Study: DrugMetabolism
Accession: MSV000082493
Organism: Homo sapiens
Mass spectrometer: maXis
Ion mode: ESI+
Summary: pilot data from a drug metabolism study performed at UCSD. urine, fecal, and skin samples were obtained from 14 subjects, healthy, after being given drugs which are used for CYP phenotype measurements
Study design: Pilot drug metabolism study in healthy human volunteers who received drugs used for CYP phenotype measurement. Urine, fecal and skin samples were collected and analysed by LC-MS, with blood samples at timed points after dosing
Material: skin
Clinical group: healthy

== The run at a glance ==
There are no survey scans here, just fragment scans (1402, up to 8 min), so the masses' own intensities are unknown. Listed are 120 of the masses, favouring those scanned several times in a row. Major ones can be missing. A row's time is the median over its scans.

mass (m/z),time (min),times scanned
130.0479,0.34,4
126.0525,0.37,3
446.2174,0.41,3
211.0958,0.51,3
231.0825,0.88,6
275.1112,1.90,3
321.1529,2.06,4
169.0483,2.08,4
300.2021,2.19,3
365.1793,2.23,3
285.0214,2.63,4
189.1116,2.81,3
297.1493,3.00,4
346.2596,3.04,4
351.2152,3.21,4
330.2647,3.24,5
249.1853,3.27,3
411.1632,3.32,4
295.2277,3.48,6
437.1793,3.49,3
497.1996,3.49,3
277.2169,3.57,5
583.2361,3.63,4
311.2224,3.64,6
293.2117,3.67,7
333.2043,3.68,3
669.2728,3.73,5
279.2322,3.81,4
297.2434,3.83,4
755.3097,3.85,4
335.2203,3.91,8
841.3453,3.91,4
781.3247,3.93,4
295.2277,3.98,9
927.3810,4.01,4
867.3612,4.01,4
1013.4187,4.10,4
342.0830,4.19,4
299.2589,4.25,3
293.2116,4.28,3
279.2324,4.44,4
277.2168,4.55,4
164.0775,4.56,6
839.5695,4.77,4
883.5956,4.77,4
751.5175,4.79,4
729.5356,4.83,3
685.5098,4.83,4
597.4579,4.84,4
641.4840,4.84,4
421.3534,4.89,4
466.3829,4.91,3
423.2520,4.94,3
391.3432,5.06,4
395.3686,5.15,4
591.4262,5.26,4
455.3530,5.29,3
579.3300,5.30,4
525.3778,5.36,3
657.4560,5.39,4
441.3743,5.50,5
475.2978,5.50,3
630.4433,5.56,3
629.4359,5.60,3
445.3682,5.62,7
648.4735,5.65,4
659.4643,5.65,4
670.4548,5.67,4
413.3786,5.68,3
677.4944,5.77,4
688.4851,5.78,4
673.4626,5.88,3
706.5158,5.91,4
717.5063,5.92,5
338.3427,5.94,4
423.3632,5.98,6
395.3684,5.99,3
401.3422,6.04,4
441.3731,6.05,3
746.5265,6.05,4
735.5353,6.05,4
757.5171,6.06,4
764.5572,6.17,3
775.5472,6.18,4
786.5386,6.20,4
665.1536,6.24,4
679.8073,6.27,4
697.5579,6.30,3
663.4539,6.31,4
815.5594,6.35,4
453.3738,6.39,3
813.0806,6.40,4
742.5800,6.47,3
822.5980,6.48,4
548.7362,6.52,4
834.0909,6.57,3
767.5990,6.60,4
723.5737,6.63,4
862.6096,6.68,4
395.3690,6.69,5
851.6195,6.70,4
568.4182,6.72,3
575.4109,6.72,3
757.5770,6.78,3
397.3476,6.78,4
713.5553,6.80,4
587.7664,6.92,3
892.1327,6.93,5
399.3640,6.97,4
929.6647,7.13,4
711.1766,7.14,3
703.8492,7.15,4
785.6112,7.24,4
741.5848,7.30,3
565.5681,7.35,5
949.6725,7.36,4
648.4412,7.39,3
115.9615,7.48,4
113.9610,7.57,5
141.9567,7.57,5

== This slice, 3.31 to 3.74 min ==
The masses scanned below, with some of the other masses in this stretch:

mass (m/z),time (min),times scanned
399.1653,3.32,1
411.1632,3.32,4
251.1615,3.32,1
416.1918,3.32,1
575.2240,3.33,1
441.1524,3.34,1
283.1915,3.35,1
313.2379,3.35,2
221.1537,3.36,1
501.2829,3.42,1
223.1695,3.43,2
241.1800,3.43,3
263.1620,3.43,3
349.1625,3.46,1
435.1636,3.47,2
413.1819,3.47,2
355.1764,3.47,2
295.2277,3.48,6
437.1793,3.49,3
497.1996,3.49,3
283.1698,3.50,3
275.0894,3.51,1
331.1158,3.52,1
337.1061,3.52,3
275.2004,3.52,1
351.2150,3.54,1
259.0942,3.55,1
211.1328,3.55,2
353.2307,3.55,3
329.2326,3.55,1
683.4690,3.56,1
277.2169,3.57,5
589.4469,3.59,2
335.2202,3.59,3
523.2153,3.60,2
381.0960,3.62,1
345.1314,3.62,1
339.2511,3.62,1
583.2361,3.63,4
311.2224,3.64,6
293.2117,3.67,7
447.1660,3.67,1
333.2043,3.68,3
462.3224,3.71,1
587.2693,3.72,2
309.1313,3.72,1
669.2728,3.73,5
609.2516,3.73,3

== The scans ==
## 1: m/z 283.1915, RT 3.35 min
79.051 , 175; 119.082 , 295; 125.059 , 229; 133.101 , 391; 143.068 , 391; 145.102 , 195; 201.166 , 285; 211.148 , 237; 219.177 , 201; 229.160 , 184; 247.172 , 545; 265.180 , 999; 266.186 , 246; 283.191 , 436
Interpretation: Mass differences fit H2O to 265.180, 3 H2O to 229.160. Assigned product ions: 265.180 C16H25O3+, 211.148 C16H19+, 145.102 C11H13+, 143.068 C7H11O3+, 133.101 C10H13+, 125.059 C7H9O2+. Best ion formula, uncertain: C16H27O4+. Confidence 0.60.

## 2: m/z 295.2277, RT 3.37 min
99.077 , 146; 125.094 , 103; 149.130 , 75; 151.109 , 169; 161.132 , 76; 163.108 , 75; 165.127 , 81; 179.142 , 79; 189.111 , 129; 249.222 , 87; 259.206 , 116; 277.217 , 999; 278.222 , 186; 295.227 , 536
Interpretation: The ion is C18H31O3+. Confidence 1.00.

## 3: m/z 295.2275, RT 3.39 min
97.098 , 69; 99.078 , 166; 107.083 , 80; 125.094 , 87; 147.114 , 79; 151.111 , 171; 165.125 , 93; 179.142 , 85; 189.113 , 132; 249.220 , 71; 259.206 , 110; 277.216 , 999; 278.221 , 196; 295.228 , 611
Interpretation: Fragments: 277.216 C18H29O2+, 259.206 C18H27O+, 165.125 C11H17O+, 151.111 C10H15O+. The ion is C18H31O3+. Confidence 1.00.

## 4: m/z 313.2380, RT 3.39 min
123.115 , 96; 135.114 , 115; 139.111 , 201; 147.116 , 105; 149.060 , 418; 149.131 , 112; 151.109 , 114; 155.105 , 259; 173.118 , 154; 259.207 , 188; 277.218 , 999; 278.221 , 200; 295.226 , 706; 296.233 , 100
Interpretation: The ion is C18H33O4+. Confidence 1.00.

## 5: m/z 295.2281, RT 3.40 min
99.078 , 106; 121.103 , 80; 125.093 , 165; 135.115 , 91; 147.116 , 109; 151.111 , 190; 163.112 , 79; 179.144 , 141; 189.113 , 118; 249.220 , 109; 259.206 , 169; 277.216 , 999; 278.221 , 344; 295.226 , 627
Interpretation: Fragment formulas: 277.216 C18H29O2+, 259.206 C18H27O+, 249.220 C17H29O+, 179.144 C12H19O+, 151.111 C10H15O+, 147.116 C11H15+. The ion is C18H31O3+. Confidence 1.00. Class: Fatty Acyls.

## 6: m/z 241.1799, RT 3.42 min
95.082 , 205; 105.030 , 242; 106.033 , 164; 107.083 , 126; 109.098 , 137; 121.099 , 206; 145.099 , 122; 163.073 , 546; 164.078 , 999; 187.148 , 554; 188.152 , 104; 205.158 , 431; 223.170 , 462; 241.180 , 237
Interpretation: Mass differences fit H2O to 223.170, 2 H2O to 205.158, 3 H2O to 187.148. Assigned ions: 223.170 C14H23O2+, 205.158 C14H21O+, 187.148 C14H19+. Best ion formula, uncertain: C14H25O3+. Some main peaks are unassigned, so the spectrum may be mixed.

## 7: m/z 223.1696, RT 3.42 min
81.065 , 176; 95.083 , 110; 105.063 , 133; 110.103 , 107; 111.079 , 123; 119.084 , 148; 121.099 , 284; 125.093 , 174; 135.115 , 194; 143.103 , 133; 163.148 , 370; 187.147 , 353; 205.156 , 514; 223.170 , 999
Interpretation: Fragment formulas: 205.156 C14H21O+, 163.148 C12H19+. The ion is C14H23O2+. Confidence 0.99.
Structure candidates for C14H22O2 [M+H]+, most likely first:
- Rishitin, C=C(C)C1CCC2=C(C1)C(C)C(O)C(O)C2 (0.25)
- 5-[2-(4-methylcyclohex-3-en-1-yl)propyl]oxolan-2-one, CC1=CCC(C(C)CC2CCC(=O)O2)CC1 (0.13)
- 5-[(4-propan-2-ylcyclohexen-1-yl)methyl]oxolan-2-one, CC(C)C1CC=C(CC2CCC(=O)O2)CC1 (0.11)
- something else (0.51)

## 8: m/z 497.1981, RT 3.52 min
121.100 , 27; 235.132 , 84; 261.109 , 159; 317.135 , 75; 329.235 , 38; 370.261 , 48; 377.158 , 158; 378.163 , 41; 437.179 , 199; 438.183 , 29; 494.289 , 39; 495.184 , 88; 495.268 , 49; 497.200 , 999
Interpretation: Mass differences fit C2H4O2 to 437.179, C6H12O6 to 317.135. Best ion formula, uncertain: C22H34NaO11+. A better scan would help confirm this. Confidence 0.69.

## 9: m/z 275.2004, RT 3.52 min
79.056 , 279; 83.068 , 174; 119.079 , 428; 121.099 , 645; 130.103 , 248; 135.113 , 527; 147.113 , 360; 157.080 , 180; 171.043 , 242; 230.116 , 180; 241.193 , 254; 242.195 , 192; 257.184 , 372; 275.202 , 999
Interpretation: The ion is C18H27O2+. A better scan would help confirm this. Some main peaks are unassigned, so the spectrum may be mixed.

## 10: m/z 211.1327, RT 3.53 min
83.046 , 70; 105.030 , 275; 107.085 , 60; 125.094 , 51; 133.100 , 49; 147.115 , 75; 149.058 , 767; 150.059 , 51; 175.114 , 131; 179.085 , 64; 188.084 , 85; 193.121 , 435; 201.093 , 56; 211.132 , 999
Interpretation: Mass differences fit H2O to 193.121. The ion is C12H19O3+. A better scan would help confirm this. Confidence 0.91.

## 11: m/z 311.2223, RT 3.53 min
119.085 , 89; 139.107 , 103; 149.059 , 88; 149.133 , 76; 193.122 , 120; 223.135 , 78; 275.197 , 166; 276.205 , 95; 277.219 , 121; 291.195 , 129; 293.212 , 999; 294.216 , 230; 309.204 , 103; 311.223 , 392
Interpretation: Assigned ions: 293.212 C18H29O3+, 275.197 C18H27O2+, 193.122 C12H17O2+, 119.085 C9H11+. The ion is C18H31O4+. Confidence 0.90.

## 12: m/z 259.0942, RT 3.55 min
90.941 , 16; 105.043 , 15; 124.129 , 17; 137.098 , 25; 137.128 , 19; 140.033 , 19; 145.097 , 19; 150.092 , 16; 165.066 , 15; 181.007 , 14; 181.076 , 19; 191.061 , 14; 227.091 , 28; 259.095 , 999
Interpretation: Best ion formula, uncertain: C13H16NaO4+. A better scan would help confirm this.

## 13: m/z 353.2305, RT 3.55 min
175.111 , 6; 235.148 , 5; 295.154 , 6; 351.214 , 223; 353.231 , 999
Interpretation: The ion is C20H33O5+. Another ion of the same compound would help confirm this.

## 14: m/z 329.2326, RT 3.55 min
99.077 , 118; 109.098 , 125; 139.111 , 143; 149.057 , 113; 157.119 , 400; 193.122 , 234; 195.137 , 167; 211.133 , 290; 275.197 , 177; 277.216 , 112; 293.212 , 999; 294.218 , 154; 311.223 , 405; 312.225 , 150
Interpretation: Mass differences fit H2O to 311.223, 2 H2O to 293.212. Peaks explained: 311.223 C18H31O4+, 293.212 C18H29O3+. Likely formula C18H32O5 ([M+H]+, ion C18H33O5+). Confidence 0.82.

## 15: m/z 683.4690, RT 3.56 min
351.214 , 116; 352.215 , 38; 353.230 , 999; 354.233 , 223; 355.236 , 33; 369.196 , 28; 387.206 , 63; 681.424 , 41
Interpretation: Best ion formula, uncertain: C36H68NaO10+. Confidence 0.52.

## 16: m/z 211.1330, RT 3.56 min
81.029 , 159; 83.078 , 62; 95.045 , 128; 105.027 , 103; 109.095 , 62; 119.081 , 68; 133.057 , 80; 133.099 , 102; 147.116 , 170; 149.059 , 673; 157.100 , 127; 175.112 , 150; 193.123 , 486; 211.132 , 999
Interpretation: Peaks explained: 193.123 C12H17O2+, 175.112 C12H15O+, 149.059 C9H9O2+, 147.116 C11H15+. The ion is C12H19O3+. Confidence 0.97.

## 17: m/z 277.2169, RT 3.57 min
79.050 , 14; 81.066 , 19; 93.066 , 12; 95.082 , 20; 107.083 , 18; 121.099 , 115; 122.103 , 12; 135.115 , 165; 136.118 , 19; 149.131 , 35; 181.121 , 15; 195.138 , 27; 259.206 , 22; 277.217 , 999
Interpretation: Assigned product ions: 135.115 C10H15+, 121.099 C9H13+. The ion is C18H29O2+. Confidence 1.00.

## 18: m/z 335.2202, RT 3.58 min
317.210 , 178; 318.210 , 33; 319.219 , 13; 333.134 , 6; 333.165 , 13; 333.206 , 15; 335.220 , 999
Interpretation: Likely formula C20H30O4 ([M+H]+, ion C20H31O4+). Confidence 0.92.

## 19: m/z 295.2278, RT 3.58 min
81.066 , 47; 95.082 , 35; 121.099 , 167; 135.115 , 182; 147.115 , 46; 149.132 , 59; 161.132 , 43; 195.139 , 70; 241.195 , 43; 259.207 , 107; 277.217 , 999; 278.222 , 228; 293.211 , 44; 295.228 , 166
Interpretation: Assigned product ions: 277.217 C18H29O2+, 259.207 C18H27O+, 135.115 C10H15+, 121.099 C9H13+. The ion is C18H31O3+. Confidence 1.00.

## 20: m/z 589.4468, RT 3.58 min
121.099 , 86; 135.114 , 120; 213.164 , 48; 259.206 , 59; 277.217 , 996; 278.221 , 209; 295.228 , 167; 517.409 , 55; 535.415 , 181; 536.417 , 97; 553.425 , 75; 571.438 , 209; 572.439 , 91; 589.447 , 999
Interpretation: Mass differences fit H2O to 571.438, 3 H2O to 535.415. Best ion formula, uncertain: C36H61O6+. A better scan would help confirm this. Confidence 0.66.

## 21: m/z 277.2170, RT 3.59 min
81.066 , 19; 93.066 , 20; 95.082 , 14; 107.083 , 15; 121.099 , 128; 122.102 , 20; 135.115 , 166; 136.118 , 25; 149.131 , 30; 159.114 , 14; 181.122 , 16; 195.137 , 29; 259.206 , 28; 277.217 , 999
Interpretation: The ion is C18H29O2+. Confidence 1.00.

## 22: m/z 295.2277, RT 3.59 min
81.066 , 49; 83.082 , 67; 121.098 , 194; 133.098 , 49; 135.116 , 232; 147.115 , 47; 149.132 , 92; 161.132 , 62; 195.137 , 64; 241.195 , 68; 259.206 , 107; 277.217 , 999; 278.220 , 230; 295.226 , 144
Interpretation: Assigned ions: 277.217 C18H29O2+, 259.206 C18H27O+, 241.195 C18H25+, 195.137 C12H19O2+, 149.132 C11H17+, 135.116 C10H15+. The ion is C18H31O3+. Confidence 1.00.

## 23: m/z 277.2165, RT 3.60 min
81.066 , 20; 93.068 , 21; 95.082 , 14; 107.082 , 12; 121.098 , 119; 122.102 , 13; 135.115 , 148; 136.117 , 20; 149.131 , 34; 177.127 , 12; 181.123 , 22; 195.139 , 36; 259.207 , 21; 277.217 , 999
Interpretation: Fragment formulas: 195.139 C12H19O2+, 135.115 C10H15+. The ion is C18H29O2+. Confidence 1.00.

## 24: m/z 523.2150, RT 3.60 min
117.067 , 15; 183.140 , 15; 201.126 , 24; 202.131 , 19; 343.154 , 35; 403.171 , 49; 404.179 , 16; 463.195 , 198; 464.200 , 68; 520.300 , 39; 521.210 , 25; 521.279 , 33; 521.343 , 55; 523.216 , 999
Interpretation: Mass differences fit C2H4O2 to 463.195, C6H12O6 to 343.154. Best ion formula, uncertain: C24H36NaO11+. Confidence 0.59.

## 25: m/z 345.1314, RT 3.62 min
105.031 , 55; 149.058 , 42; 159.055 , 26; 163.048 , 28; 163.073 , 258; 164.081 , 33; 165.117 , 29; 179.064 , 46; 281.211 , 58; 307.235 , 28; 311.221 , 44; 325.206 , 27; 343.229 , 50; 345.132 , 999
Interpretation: Best ion formula, uncertain: C19H21O6+. A better scan would help confirm this. Confidence 0.72.

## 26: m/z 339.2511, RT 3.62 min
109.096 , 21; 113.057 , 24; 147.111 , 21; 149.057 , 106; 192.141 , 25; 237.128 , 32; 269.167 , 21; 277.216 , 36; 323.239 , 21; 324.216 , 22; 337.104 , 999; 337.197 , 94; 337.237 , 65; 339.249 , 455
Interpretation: Best ion formula, uncertain: C18H36NaO4+. A better scan would help confirm this. Some main peaks are unassigned, so the spectrum may be mixed.

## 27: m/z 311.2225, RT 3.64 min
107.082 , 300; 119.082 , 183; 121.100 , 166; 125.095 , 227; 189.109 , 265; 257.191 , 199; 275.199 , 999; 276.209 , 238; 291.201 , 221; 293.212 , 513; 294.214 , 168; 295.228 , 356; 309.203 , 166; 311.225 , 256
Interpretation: Peaks explained: 293.212 C18H29O3+, 275.199 C18H27O2+, 189.109 C9H17O4+, 125.095 C8H13O+. The ion is C18H31O4+. Confidence 0.95.

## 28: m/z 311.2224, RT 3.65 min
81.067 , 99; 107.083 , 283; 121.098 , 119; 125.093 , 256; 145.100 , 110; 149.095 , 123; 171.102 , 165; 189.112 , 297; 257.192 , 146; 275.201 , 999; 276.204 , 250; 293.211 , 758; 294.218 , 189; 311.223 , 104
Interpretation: Assigned ions: 293.211 C18H29O3+, 275.201 C18H27O2+. The ion is C18H31O4+. Confidence 1.00. Class: Fatty Acyls.

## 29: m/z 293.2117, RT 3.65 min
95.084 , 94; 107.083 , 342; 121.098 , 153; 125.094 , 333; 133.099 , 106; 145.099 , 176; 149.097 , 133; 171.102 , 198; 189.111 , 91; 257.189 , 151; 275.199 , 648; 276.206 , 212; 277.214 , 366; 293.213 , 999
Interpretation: Fragments: 275.199 C18H27O2+, 171.102 C9H15O3+, 145.099 C11H13+, 125.094 C8H13O+. The ion is C18H29O3+. Confidence 0.97.

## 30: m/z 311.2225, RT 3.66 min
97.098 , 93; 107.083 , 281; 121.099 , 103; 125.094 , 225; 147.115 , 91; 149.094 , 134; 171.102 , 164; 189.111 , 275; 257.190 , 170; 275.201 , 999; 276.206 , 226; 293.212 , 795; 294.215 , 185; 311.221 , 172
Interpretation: Fragment formulas: 293.212 C18H29O3+, 275.201 C18H27O2+, 189.111 C9H17O4+. The ion is C18H31O4+. Confidence 1.00. Class: Fatty Acyls.

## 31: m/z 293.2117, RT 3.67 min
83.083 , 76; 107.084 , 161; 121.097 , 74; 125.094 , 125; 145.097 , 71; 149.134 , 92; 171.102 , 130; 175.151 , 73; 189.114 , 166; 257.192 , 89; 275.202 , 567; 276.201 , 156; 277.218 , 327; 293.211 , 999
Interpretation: Fragments: 275.202 C18H27O2+, 171.102 C9H15O3+, 107.084 C8H11+. The ion is C18H29O3+. Confidence 0.98.

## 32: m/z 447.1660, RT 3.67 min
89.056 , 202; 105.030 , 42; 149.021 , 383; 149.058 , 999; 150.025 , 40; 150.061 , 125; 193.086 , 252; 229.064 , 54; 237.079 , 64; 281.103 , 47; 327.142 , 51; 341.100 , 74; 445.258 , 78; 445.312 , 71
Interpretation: Fragments: 193.086 C11H13O3+, 149.058 C9H9O2+, 149.021 C8H5O3+. Best ion formula, uncertain: C23H27O9+. Confidence 0.90. Class: Benzene and substituted derivatives.
Structure candidates for C23H26O9 [M+H]+, most likely first:
- O=C(OCCOCCOCCOCCOC(=O)c1ccccc1C(=O)O)c1ccccc1 (in silico) (0.13)
- O=C(OCCOCCOC(=O)c1ccccc1C(=O)OCCOCCO)c1ccccc1 (in silico) (0.06)
- something else (0.81)

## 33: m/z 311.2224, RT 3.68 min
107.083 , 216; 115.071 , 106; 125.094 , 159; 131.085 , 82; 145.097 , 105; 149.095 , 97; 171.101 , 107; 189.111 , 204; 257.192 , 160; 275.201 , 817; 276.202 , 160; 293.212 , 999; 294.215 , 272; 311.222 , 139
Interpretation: Peaks explained: 293.212 C18H29O3+, 275.201 C18H27O2+, 189.111 C9H17O4+, 171.101 C9H15O3+, 149.095 C10H13O+, 131.085 C10H11+. The ion is C18H31O4+. Confidence 0.98.

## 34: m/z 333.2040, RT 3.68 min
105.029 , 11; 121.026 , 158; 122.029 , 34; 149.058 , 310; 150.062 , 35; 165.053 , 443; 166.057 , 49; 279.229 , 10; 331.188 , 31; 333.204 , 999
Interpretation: Best ion formula, uncertain: C20H29O4+. A better scan would help confirm this. Confidence 0.87.
Structure candidates for C20H28O4 [M+H]+, most likely first:
- CC(C)c1cc2c(c(O)c1O)C1(C)CCCC(C)(C)C1C(O)C2=O (0.07)
- CC(C)c1c(O)c(O)c2c(c1C=O)C(O)C1C(C)(C)CCCC21C (0.03)
- CC(C)c1cc2c(c(O)c1O)CC13CCCC(C)(C)C1C(O)C2O3 (0.03)
- something else (0.87)

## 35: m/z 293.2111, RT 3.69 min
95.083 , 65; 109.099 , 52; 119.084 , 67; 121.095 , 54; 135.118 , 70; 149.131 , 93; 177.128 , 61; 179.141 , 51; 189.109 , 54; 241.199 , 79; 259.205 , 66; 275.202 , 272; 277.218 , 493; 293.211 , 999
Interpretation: Mass differences fit H2O to 275.202. Fragment formulas: 275.202 C18H27O2+, 149.131 C11H17+, 135.118 C10H15+, 119.084 C9H11+. The ion is C18H29O3+.

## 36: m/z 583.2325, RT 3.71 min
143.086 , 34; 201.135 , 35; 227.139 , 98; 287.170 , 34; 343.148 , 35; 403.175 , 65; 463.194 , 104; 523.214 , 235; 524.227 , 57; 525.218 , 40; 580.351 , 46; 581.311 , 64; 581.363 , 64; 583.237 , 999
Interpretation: Best ion formula, uncertain: C26H40NaO13+. A better scan would help confirm this. Confidence 0.62.

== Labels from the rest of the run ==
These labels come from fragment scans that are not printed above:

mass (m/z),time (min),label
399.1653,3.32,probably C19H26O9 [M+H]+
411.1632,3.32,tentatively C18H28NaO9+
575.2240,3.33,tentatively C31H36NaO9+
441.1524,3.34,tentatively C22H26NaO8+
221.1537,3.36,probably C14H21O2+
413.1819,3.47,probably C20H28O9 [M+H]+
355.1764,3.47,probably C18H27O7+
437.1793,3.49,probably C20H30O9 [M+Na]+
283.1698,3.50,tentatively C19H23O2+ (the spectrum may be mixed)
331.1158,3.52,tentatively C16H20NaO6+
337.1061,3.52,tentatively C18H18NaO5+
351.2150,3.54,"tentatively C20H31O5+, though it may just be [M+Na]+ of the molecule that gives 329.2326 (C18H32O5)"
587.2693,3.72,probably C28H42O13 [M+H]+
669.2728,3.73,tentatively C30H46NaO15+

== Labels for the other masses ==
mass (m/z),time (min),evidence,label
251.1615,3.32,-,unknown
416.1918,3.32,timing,probably [M+NH4]+ of the molecule that gives 399.1653 (C19H26O9)
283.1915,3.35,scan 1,tentatively C16H27O4+
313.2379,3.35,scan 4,C18H33O4+
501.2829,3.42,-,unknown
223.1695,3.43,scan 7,C14H23O2+
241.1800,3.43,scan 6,tentatively C14H25O3+ (the spectrum may be mixed)
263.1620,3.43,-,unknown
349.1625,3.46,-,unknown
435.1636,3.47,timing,probably [M+Na]+ of the molecule that gives 413.1819 (C20H28O9)
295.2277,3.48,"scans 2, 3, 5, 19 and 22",C18H31O3+
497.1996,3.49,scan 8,tentatively C22H34NaO11+
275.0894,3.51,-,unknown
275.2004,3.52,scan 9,probably C18H27O2+ (the spectrum may be mixed)
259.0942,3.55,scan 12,tentatively C13H16NaO4+
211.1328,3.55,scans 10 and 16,probably C12H19O3+
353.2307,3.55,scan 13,probably C20H33O5+
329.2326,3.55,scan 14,probably C18H32O5 [M+H]+
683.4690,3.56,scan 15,tentatively C36H68NaO10+
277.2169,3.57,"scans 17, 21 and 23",C18H29O2+
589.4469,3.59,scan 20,tentatively C36H61O6+
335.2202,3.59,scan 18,probably C20H30O4 [M+H]+
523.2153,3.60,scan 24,tentatively C24H36NaO11+
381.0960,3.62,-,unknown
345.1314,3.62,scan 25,tentatively C19H21O6+
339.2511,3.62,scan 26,tentatively C18H36NaO4+ (the spectrum may be mixed)
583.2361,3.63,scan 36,tentatively C26H40NaO13+
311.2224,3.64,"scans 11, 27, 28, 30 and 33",C18H31O4+
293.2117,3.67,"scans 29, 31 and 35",C18H29O3+
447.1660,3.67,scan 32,tentatively C23H27O9+
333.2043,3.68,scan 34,tentatively C20H29O4+
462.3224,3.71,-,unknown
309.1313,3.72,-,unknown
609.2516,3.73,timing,probably [M+Na]+ of the molecule that gives 587.2693 (C28H42O13)

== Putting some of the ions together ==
- At 3.32 min, 2 masses probably come from one molecule, C19H26O9: 399.1653 [M+H]+ and 416.1918 [M+NH4]+.
- At 3.47 min, 2 masses probably come from one molecule, C20H28O9: 413.1819 [M+H]+ and 435.1636 [M+Na]+.
- At 3.72 min, 2 masses probably come from one molecule, C28H42O13: 587.2693 [M+H]+ and 609.2516 [M+Na]+.